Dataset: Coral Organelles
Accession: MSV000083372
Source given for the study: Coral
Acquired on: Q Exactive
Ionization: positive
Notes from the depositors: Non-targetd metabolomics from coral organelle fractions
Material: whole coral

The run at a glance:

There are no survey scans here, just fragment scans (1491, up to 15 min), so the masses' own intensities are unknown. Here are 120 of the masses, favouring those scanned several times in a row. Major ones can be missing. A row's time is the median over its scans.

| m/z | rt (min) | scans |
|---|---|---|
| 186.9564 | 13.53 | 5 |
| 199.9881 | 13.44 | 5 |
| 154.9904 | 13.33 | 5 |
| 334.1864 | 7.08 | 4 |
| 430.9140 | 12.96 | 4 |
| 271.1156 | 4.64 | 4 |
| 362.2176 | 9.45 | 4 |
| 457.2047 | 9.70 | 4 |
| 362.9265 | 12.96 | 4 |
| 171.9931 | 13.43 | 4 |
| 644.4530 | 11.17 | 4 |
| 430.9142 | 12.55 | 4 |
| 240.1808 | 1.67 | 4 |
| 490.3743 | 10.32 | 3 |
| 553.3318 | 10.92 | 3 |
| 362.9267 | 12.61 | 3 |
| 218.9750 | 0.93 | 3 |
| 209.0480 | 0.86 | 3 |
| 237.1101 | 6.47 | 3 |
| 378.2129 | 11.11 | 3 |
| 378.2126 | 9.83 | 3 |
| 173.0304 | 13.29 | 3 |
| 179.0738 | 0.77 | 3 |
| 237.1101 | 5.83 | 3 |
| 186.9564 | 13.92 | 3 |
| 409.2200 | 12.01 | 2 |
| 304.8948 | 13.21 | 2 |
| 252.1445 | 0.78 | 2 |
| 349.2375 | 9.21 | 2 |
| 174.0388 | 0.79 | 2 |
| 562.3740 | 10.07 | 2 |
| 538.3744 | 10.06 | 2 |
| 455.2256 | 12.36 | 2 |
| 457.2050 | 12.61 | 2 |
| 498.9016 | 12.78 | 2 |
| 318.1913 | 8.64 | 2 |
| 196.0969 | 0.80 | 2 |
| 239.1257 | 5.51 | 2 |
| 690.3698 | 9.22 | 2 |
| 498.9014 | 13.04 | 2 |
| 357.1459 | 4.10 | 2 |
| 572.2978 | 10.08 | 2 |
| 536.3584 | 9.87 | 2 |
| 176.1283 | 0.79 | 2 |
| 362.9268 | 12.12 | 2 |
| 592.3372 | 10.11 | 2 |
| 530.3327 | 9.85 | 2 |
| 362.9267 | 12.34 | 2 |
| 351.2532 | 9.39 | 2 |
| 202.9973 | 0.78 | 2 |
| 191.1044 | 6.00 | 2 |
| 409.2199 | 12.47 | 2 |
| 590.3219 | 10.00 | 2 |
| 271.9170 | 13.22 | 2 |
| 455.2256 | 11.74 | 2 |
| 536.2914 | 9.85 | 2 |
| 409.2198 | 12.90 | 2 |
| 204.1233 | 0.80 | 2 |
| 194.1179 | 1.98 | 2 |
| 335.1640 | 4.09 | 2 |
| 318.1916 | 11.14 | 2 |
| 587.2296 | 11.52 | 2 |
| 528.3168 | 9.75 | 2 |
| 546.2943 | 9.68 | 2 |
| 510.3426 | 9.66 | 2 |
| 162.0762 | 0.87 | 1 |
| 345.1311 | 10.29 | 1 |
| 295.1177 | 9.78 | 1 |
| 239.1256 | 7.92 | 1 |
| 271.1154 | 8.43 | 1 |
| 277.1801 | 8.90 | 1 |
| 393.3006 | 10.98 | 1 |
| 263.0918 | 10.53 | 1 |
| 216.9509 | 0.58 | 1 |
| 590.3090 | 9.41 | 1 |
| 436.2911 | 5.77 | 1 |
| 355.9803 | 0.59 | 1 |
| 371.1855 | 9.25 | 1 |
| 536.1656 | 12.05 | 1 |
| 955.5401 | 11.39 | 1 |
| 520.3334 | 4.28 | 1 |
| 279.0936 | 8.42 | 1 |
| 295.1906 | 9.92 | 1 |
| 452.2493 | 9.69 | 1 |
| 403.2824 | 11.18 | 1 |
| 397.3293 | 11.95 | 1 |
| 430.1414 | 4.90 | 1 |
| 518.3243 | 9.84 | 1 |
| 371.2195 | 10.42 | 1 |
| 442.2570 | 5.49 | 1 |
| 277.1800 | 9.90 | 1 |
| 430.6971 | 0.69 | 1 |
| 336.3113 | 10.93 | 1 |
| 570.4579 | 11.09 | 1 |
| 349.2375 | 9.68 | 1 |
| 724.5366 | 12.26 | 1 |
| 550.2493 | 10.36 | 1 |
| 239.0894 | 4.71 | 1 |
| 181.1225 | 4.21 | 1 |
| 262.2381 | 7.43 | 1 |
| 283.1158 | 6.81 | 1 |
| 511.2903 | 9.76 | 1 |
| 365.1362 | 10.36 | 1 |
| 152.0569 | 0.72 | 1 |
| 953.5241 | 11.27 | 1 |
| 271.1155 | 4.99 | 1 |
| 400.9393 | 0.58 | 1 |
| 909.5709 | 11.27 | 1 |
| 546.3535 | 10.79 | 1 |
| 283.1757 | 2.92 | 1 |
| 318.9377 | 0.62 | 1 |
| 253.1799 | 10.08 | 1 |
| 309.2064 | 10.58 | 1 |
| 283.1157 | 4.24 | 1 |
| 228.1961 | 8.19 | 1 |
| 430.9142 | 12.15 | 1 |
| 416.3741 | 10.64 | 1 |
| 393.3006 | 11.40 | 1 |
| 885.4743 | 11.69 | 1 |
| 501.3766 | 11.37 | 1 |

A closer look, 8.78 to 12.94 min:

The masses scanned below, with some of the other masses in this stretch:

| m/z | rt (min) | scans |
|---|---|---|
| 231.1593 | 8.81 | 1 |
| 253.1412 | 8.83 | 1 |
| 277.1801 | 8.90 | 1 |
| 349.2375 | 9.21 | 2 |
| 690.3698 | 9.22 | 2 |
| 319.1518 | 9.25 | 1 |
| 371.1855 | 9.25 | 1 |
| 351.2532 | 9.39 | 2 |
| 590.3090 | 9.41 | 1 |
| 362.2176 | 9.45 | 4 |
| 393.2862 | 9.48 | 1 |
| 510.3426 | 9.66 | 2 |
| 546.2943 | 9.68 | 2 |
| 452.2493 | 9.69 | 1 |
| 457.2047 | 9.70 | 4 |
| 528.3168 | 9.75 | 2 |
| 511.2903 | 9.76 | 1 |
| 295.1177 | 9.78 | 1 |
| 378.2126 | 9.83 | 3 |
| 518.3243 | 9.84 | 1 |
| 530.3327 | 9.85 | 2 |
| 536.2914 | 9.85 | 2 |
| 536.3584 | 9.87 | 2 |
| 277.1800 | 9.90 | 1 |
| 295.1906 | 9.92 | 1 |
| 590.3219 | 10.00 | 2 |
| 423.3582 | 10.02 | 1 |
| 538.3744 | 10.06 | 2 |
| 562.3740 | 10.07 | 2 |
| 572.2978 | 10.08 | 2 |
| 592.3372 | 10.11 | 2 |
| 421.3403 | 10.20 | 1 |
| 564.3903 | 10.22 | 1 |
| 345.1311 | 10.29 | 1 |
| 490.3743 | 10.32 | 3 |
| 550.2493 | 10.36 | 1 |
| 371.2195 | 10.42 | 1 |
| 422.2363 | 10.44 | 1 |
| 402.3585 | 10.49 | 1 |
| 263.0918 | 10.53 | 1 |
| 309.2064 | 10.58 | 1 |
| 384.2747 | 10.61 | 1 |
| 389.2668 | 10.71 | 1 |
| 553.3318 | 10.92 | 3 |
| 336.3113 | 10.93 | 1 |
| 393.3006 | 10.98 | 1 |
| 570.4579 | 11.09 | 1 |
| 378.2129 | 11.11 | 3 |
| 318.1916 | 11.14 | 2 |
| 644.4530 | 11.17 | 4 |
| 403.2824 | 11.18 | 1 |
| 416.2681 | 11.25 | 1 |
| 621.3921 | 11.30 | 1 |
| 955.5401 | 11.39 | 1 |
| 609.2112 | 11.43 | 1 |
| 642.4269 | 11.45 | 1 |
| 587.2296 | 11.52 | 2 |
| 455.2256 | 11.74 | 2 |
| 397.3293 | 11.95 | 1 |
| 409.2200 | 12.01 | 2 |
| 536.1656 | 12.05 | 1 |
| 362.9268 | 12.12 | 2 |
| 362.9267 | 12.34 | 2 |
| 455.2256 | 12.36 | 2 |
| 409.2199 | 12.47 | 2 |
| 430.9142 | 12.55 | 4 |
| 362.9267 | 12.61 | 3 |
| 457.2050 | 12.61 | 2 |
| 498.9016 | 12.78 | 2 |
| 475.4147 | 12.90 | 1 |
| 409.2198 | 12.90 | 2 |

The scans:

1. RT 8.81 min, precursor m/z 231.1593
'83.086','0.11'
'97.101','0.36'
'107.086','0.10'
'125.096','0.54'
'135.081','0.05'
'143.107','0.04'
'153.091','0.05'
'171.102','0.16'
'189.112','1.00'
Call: Likely formula C12H22O4 ([M+H]+, ion C12H23O4+).
Peak formulas, by exact mass: 189.112 = C9H17O4+; 171.102 = C9H15O3+; 153.091 = C9H13O2+; 143.107 = C8H15O2+; 135.081 = C9H11O+; 125.096 = C8H13O+; 107.086 = C8H11+; 97.101 = C7H13+; 83.086 = C6H11+
Candidates for C12H22O4 [M+H]+, with the chance of each: 9-oxo-9-propan-2-yloxynonanoic acid, CC(C)OC(=O)CCCCCCCC(=O)O (in silico) 0.06; 9-oxo-9-propoxynonanoic acid, CCCOC(=O)CCCCCCCC(=O)O (in silico) 0.05; something else 0.89

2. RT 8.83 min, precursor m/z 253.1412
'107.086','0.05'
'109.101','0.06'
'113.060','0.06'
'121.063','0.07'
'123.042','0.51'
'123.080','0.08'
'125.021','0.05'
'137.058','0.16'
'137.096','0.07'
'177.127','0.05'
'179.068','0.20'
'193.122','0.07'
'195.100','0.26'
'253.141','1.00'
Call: Comes out with scan 1, and the two masses fit one molecule, C12H22O4, as [M+H]+ there and [M+Na]+ here. That would make the ion C12H22NaO4+.
Peak formulas, by exact mass: 253.141 = C12H22NaO4+ (precursor); 195.100 = C9H16NaO3+; 193.122 = C12H17O2+; 179.068 = C8H12NaO3+; 177.127 = C12H17O+; 137.096 = C9H13O+; 137.058 = C6H10NaO2+; 125.021 = C4H6NaO3+; 121.063 = C6H10NaO+; 113.060 = C6H9O2+; 109.101 = C8H13+; 107.086 = C8H11+

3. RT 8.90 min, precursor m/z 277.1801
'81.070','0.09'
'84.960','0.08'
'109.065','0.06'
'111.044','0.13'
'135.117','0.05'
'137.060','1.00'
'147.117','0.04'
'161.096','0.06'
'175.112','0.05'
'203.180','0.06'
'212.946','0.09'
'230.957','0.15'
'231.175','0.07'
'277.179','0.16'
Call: The ion is C17H25O3+.
Peak formulas, by exact mass: 277.179 = C17H25O3+ (precursor); 231.175 = C16H23O+; 203.180 = C15H23+; 175.112 = C12H15O+; 161.096 = C11H13O+; 147.117 = C11H15+; 137.060 = C8H9O2+; 135.117 = C10H15+; 111.044 = C6H7O2+; 109.065 = C7H9O+; 81.070 = C6H9+

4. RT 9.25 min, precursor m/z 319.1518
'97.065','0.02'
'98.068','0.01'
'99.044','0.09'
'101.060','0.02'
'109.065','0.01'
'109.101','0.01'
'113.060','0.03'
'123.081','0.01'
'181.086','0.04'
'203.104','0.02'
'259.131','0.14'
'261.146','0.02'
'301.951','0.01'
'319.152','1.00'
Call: Likely formula C16H24O5 ([M+Na]+, ion C16H24NaO5+).
Peak formulas, by exact mass: 319.152 = C16H24NaO5+ (precursor); 261.146 = C14H22NaO3+; 259.131 = C14H20NaO3+; 203.104 = C11H16NaO2+; 181.086 = C10H13O3+; 113.060 = C6H9O2+; 109.101 = C8H13+; 109.065 = C7H9O+; 101.060 = C5H9O2+; 99.044 = C5H7O2+; 97.065 = C6H9O+

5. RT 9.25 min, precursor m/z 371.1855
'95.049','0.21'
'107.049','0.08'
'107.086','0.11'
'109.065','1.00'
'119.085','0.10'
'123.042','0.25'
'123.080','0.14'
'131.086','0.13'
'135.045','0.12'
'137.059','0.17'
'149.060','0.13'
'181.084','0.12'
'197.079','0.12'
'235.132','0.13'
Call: Likely formula C22H26O5 ([M+H]+, ion C22H27O5+).
Peak formulas, by exact mass: 149.060 = C9H9O2+; 137.059 = C8H9O2+; 135.045 = C8H7O2+; 131.086 = C10H11+; 119.085 = C9H11+; 109.065 = C7H9O+; 107.086 = C8H11+; 107.049 = C7H7O+; 95.049 = C6H7O+

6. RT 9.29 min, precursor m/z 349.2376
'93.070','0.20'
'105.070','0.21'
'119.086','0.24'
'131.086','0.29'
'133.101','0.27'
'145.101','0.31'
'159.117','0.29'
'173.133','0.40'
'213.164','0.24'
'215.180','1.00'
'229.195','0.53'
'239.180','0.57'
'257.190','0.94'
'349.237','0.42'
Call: The ion is C21H33O4+.
Peak formulas, by exact mass: 349.237 = C21H33O4+ (precursor); 257.190 = C18H25O+; 239.180 = C18H23+; 229.195 = C17H25+; 215.180 = C16H23+; 213.164 = C16H21+; 173.133 = C13H17+; 159.117 = C12H15+; 145.101 = C11H13+; 133.101 = C10H13+; 131.086 = C10H11+; 119.086 = C9H11+; 105.070 = C8H9+; 93.070 = C7H9+

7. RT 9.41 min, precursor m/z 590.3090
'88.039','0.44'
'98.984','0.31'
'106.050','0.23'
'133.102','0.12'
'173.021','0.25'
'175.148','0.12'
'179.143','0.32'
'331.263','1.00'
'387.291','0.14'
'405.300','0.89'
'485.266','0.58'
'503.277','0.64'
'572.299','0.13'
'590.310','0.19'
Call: Likely formula C28H48NO10P ([M+H]+, ion C28H49NO10P+).
Peak formulas, by exact mass: 590.310 = C28H49NO10P+ (precursor); 572.299 = C28H47NO9P+; 503.277 = C25H44O8P+; 485.266 = C25H42O7P+; 405.300 = C25H41O4+; 387.291 = C25H39O3+; 331.263 = C22H35O2+; 179.143 = C12H19O+; 175.148 = C13H19+; 173.021 = C3H10O6P+; 133.102 = C10H13+; 106.050 = C3H8NO3+; 98.984 = H4O4P+; 88.039 = C3H6NO2+
Candidates for C28H48NO10P [M+H]+, with the chance of each: CCCCCc1oc(C=CCCCCCCCCC(=O)OCC(O)COP(=O)(O)OCC(N)C(=O)O)c(C)c1C (in silico) 0.18; something else 0.82

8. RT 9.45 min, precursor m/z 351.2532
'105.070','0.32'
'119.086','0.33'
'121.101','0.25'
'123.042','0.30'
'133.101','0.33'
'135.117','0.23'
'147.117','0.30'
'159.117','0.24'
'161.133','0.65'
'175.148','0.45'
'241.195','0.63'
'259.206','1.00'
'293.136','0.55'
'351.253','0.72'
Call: The ion is C21H35O4+.
Peak formulas, by exact mass: 351.253 = C21H35O4+ (precursor); 259.206 = C18H27O+; 241.195 = C18H25+; 175.148 = C13H19+; 161.133 = C12H17+; 159.117 = C12H15+; 147.117 = C11H15+; 135.117 = C10H15+; 133.101 = C10H13+; 121.101 = C9H13+; 119.086 = C9H11+; 105.070 = C8H9+

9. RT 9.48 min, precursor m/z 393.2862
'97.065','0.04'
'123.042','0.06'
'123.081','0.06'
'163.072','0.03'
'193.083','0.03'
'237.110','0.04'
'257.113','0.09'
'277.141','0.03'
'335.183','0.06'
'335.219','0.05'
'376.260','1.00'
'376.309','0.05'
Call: Tentative composition C21H37N4O3+. Another ion of the same compound would help confirm this.
Peak formulas, by exact mass: 376.260 = C21H34N3O3+

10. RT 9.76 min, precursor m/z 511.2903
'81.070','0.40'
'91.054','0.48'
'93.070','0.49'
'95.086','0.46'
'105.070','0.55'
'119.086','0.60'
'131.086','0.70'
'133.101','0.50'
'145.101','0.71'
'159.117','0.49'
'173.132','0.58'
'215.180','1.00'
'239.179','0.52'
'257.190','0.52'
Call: Likely the lipid MGMG 18:5 (C27H42O9, [M+H]+).
Peak formulas, by exact mass: 257.190 = C18H25O+; 239.179 = C18H23+; 215.180 = C16H23+; 173.132 = C13H17+; 159.117 = C12H15+; 145.101 = C11H13+; 133.101 = C10H13+; 131.086 = C10H11+; 119.086 = C9H11+; 105.070 = C8H9+; 95.086 = C7H11+; 93.070 = C7H9+; 91.054 = C7H7+; 81.070 = C6H9+

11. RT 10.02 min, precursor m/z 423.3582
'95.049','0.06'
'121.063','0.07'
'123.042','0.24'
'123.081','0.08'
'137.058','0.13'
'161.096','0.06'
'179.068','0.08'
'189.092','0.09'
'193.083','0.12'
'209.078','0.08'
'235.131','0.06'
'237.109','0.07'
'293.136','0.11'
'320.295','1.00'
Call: Tentative composition C25H47N2O3+.
Peak formulas, by exact mass: 320.295 = C21H38NO+; 189.092 = C12H13O2+; 161.096 = C11H13O+; 95.049 = C6H7O+
Candidates, with the chance of each: CCCCCCC(O)CC=CCCCCCCCC(=O)NCCC[N+](C)(C)CC(=O)[O-] as [M+H-H2O]+ 0.15; CCCCCC=CCC=CCCCCCCCC(=O)NCCC[N+](C)(C)CC(=O)[O-] as [M+H]+ 0.13; something else 0.72

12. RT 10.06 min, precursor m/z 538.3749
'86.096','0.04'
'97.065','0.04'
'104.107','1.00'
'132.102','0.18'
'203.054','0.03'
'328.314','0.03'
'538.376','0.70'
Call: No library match. No formula scored well. By mass alone: 132.102 C6H14NO2+, 104.107 C5H14NO+. Commonly read as 104.107 (choline), though other structures fit.

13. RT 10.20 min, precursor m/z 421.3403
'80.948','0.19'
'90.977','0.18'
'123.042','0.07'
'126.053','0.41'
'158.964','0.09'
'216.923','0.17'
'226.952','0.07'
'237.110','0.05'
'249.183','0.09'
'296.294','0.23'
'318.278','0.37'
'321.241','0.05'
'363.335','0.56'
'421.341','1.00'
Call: [M+Na]+ of C23H46N2O3; probably pendecamaine, CCCCCCCCCCCCCCCC(=O)NCCC[N+](C)(C)CC(=O)[O-] or a near isomer.
Peak formulas, by exact mass: 421.341 = C23H46N2NaO3+ (precursor); 363.335 = C21H44N2NaO+; 321.241 = C18H34NaO3+; 318.278 = C19H37NNaO+; 296.294 = C19H38NO+; 249.183 = C14H26NaO2+; 126.053 = C4H9NNaO2+

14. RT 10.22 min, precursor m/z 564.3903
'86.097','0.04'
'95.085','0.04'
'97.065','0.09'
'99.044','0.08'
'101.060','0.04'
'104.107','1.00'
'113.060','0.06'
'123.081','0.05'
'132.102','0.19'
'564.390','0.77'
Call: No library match. Tentative formulas, best first: C32H54NO7+ 0.80. Under C32H54NO7+: fragment formulas: 132.102 C6H14NO2+, 113.060 C6H9O2+, 104.107 C5H14NO+, 101.060 C5H9O2+, 99.044 C5H7O2+, 97.065 C6H9O+, 95.085 C7H11+.

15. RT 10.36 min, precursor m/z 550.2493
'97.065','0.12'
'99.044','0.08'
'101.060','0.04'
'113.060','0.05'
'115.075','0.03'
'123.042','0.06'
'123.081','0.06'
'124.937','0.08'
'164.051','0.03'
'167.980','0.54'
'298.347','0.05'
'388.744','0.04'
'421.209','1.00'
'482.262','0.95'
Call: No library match. No formula scored well. By mass alone: 99.044 C5H7O2+, 97.065 C6H9O+.

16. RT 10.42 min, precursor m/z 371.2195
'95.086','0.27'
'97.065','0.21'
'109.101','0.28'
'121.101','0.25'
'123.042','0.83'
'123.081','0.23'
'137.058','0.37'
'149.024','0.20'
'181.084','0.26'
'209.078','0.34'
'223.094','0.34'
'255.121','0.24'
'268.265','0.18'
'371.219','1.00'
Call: Likely formula C21H32O4 ([M+Na]+, ion C21H32NaO4+).
Peak formulas, by exact mass: 371.219 = C21H32NaO4+ (precursor); 223.094 = C10H16NaO4+; 209.078 = C9H14NaO4+; 181.084 = C8H14NaO3+; 149.024 = C8H5O3+; 137.058 = C6H10NaO2+; 121.101 = C9H13+; 109.101 = C8H13+; 97.065 = C6H9O+; 95.086 = C7H11+

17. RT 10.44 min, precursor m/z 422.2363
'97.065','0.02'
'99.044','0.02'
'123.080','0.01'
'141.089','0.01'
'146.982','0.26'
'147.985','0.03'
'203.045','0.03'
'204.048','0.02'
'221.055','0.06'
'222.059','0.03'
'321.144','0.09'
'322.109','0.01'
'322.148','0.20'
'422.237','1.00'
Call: Tentatively Tri(butoxyethyl)phosphate, CCCCOCCOP(=O)(OCCOCCCC)OCCOCCCC (C18H39O7P, [M+Na]+). What was isolated is the M+1 isotope of that ion.

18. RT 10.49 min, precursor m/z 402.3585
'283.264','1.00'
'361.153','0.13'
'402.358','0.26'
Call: Tentatively 2-hexadecanoyloxyethyl-bis(2-hydroxyethyl)-methylazanium, CCCCCCCCCCCCCCCC(=O)OCC[N+](C)(CCO)CCO or a related isomer (C23H48NO4, [M]+).
Peak formulas, by exact mass: 402.358 = C23H48NO4+ (precursor); 283.264 = C18H35O2+

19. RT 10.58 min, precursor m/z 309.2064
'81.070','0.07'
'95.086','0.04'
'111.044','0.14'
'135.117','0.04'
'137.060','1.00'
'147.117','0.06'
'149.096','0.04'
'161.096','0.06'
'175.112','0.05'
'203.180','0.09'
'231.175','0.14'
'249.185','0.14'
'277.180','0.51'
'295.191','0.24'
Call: Likely formula C18H28O4 ([M+H]+, ion C18H29O4+).
Peak formulas, by exact mass: 295.191 = C17H27O4+; 277.180 = C17H25O3+; 249.185 = C16H25O2+; 231.175 = C16H23O+; 203.180 = C15H23+; 175.112 = C12H15O+; 161.096 = C11H13O+; 147.117 = C11H15+; 137.060 = C8H9O2+; 135.117 = C10H15+; 111.044 = C6H7O2+; 81.070 = C6H9+

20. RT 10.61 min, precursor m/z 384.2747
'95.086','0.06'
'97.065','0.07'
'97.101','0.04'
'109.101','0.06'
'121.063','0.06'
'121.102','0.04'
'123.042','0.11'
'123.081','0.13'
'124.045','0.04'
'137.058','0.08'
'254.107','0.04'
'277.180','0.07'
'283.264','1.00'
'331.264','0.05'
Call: Tentative composition C21H38NO5+.
Peak formulas, by exact mass: 283.264 = C18H35O2+; 109.101 = C8H13+; 97.065 = C6H9O+; 95.086 = C7H11+

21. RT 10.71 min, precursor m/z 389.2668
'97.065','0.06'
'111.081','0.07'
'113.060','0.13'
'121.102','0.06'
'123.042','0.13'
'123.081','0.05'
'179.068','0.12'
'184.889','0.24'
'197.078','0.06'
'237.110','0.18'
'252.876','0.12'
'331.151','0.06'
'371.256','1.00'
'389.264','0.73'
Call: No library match. Tentative formulas, best first: C22H38NaO4+ 0.86. The first would be C22H38O4 as [M+Na]+. Under C22H38NaO4+: assigned ions: 371.256 C22H36NaO3+, 237.110 C11H18NaO4+, 197.078 C8H14NaO4+, 179.068 C8H12NaO3+, 121.102 C9H13+, 113.060 C6H9O2+, 111.081 C7H11O+, 97.065 C6H9O+. Losses from the precursor: H2O to 371.256.

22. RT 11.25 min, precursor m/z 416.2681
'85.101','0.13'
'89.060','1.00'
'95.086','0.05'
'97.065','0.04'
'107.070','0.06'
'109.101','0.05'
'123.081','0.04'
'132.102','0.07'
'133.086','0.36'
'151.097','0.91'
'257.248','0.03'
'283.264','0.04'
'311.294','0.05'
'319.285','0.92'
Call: Tentatively 2-[2-(2-dodecoxyethoxy)ethoxy]ethyl hydrogen sulfate, CCCCCCCCCCCCOCCOCCOCCOS(=O)(=O)O or a related isomer (C18H38O7S, [M+NH4]+).
Peak formulas, by exact mass: 319.285 = C18H39O4+; 151.097 = C6H15O4+; 133.086 = C6H13O3+; 109.101 = C8H13+; 107.070 = C4H11O3+; 97.065 = C6H9O+; 95.086 = C7H11+; 89.060 = C4H9O2+; 85.101 = C6H13+

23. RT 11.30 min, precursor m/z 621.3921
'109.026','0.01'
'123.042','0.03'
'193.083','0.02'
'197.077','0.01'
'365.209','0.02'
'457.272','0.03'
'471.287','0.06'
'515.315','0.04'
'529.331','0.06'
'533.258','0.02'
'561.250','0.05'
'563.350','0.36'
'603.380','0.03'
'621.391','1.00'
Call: Tentative composition C40H54NaO4+. Another ion of the same compound would help confirm this.
Peak formulas, by exact mass: 621.391 = C40H54NaO4+ (precursor); 603.380 = C40H52NaO3+; 563.350 = C37H48NaO3+; 471.287 = C30H40NaO3+; 457.272 = C29H38NaO3+; 365.209 = C22H30NaO3+; 193.083 = C9H14NaO3+

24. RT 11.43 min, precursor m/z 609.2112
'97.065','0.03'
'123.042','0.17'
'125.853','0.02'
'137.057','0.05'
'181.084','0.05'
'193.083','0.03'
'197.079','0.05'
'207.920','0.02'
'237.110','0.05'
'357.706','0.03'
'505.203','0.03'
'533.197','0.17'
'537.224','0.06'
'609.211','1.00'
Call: Tentative composition C35H30N4NaO5+. Another ion of the same compound would help confirm this.
Peak formulas, by exact mass: 609.211 = C35H30N4NaO5+ (precursor); 237.110 = C11H18NaO4+; 193.083 = C9H14NaO3+; 181.084 = C8H14NaO3+; 137.057 = C6H10NaO2+; 97.065 = C6H9O+

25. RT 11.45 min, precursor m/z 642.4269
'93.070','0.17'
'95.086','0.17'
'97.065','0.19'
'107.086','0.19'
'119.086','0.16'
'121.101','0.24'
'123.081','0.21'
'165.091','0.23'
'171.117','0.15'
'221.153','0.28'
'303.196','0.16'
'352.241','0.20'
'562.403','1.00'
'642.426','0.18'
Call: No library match. Tentative formulas, best first: C40H56N3O4+ 0.22. By mass alone: 171.117 C13H15+, 165.091 C10H13O2+, 121.101 C9H13+, 119.086 C9H11+, 107.086 C8H11+, 97.065 C6H9O+, 95.086 C7H11+, 93.070 C7H9+.

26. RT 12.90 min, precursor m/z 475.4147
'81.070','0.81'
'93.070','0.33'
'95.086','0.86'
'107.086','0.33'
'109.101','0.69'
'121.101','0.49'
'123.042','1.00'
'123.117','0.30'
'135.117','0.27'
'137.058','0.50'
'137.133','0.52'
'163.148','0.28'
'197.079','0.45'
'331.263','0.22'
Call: The ion is C31H55O3+.
Peak formulas, by exact mass: 331.263 = C22H35O2+; 163.148 = C12H19+; 137.133 = C10H17+; 135.117 = C10H15+; 123.117 = C9H15+; 121.101 = C9H13+; 109.101 = C8H13+; 107.086 = C8H11+; 95.086 = C7H11+; 93.070 = C7H9+; 81.070 = C6H9+

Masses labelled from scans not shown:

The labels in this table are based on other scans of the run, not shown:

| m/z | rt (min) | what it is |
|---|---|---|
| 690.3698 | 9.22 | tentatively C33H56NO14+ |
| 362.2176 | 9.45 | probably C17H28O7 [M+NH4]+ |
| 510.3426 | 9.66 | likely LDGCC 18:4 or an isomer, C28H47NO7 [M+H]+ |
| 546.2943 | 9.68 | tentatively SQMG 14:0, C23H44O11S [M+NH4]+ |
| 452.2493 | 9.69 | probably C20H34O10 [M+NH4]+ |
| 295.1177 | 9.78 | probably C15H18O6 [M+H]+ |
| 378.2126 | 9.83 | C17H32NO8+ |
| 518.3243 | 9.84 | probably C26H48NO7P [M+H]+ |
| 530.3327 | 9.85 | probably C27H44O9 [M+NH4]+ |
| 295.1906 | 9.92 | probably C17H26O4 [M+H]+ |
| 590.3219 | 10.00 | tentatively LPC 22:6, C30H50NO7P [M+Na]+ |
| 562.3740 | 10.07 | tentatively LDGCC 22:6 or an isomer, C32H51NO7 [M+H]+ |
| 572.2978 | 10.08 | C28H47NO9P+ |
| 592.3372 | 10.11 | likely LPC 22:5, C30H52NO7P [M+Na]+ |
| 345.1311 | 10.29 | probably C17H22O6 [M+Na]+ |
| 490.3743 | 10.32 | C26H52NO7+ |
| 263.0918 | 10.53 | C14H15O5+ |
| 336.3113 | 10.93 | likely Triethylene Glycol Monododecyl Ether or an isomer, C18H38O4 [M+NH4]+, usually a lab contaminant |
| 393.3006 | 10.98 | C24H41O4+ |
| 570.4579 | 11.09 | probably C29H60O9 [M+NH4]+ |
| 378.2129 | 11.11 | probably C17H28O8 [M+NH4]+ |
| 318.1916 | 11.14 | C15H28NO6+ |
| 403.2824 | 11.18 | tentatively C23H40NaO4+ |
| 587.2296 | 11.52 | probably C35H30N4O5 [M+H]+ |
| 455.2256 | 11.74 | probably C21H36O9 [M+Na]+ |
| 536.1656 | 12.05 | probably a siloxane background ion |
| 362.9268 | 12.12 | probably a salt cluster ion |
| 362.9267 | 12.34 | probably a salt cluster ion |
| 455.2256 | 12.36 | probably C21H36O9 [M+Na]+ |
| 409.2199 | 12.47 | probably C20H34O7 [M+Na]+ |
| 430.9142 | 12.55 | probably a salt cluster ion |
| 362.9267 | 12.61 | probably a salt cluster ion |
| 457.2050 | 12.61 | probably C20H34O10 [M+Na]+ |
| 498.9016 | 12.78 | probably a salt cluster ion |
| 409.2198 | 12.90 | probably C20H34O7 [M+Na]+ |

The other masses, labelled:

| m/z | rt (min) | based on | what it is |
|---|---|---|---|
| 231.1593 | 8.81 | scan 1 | probably C12H22O4 [M+H]+ |
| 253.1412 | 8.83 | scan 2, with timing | probably [M+Na]+ of the molecule that gives 231.1593 (C12H22O4) |
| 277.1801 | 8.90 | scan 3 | C17H25O3+ |
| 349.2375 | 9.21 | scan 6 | C21H33O4+ |
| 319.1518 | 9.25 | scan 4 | probably C16H24O5 [M+Na]+ |
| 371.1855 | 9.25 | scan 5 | probably C22H26O5 [M+H]+ |
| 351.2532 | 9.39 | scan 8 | C21H35O4+ |
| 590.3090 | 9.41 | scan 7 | probably C28H48NO10P [M+H]+ |
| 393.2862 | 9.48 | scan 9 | tentatively C21H37N4O3+ |
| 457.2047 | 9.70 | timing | probably [M+Na]+ of the molecule that gives 452.2493 (C20H34O10) |
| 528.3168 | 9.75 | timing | probably [M+NH4]+ of the molecule that gives 511.2903 (likely MGMG 18:5) |
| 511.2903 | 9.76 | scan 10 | likely MGMG 18:5, C27H42O9 [M+H]+ |
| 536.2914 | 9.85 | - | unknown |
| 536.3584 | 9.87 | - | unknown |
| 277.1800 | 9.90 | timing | probably [M+H-H2O]+ of the molecule that gives 295.1906 (C17H26O4) |
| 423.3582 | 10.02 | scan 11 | tentatively C25H47N2O3+ |
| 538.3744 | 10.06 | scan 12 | unknown |
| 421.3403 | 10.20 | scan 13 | likely pendecamaine or an isomer, C23H46N2O3 [M+Na]+, usually a lab contaminant |
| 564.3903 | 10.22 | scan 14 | unknown |
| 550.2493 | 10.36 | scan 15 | unknown |
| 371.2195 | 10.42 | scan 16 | probably C21H32O4 [M+Na]+ |
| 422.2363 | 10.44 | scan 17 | perhaps an isotope peak of C18H39NaO7P+ |
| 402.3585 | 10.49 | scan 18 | tentatively 2-hexadecanoyloxyethyl-bis(2-hydroxyethyl)-methylazanium or an isomer, C23H48NO4 [M]+, usually a lab contaminant |
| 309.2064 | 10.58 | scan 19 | probably C18H28O4 [M+H]+ |
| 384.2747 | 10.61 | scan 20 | tentatively C21H38NO5+ |
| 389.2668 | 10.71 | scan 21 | unknown |
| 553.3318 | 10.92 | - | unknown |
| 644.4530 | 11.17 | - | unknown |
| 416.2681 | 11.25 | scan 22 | tentatively 2-[2-(2-dodecoxyethoxy)ethoxy]ethyl hydrogen sulfate or an isomer, C18H38O7S [M+NH4]+, usually a lab contaminant |
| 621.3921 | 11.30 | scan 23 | tentatively C40H54NaO4+ |
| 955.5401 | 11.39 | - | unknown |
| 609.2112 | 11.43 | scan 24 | tentatively C35H30N4NaO5+ |
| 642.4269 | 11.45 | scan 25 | unknown |
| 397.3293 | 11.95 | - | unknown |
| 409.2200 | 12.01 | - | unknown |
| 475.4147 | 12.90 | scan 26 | C31H55O3+ |

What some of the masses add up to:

- At 8.81 min, 2 masses probably come from one molecule, C12H22O4: 231.1593 [M+H]+ and 253.1412 [M+Na]+.
- At 9.69 min, 2 masses probably come from one molecule, C20H34O10: 452.2493 [M+NH4]+ and 457.2047 [M+Na]+.
- At 9.76 min, 2 masses probably come from one molecule, likely MGMG 18:5 (C27H42O9): 511.2903 [M+H]+ and 528.3168 [M+NH4]+.
- At 9.92 min, 2 masses probably come from one molecule, C17H26O4: 295.1906 [M+H]+ and 277.1800 [M+H-H2O]+.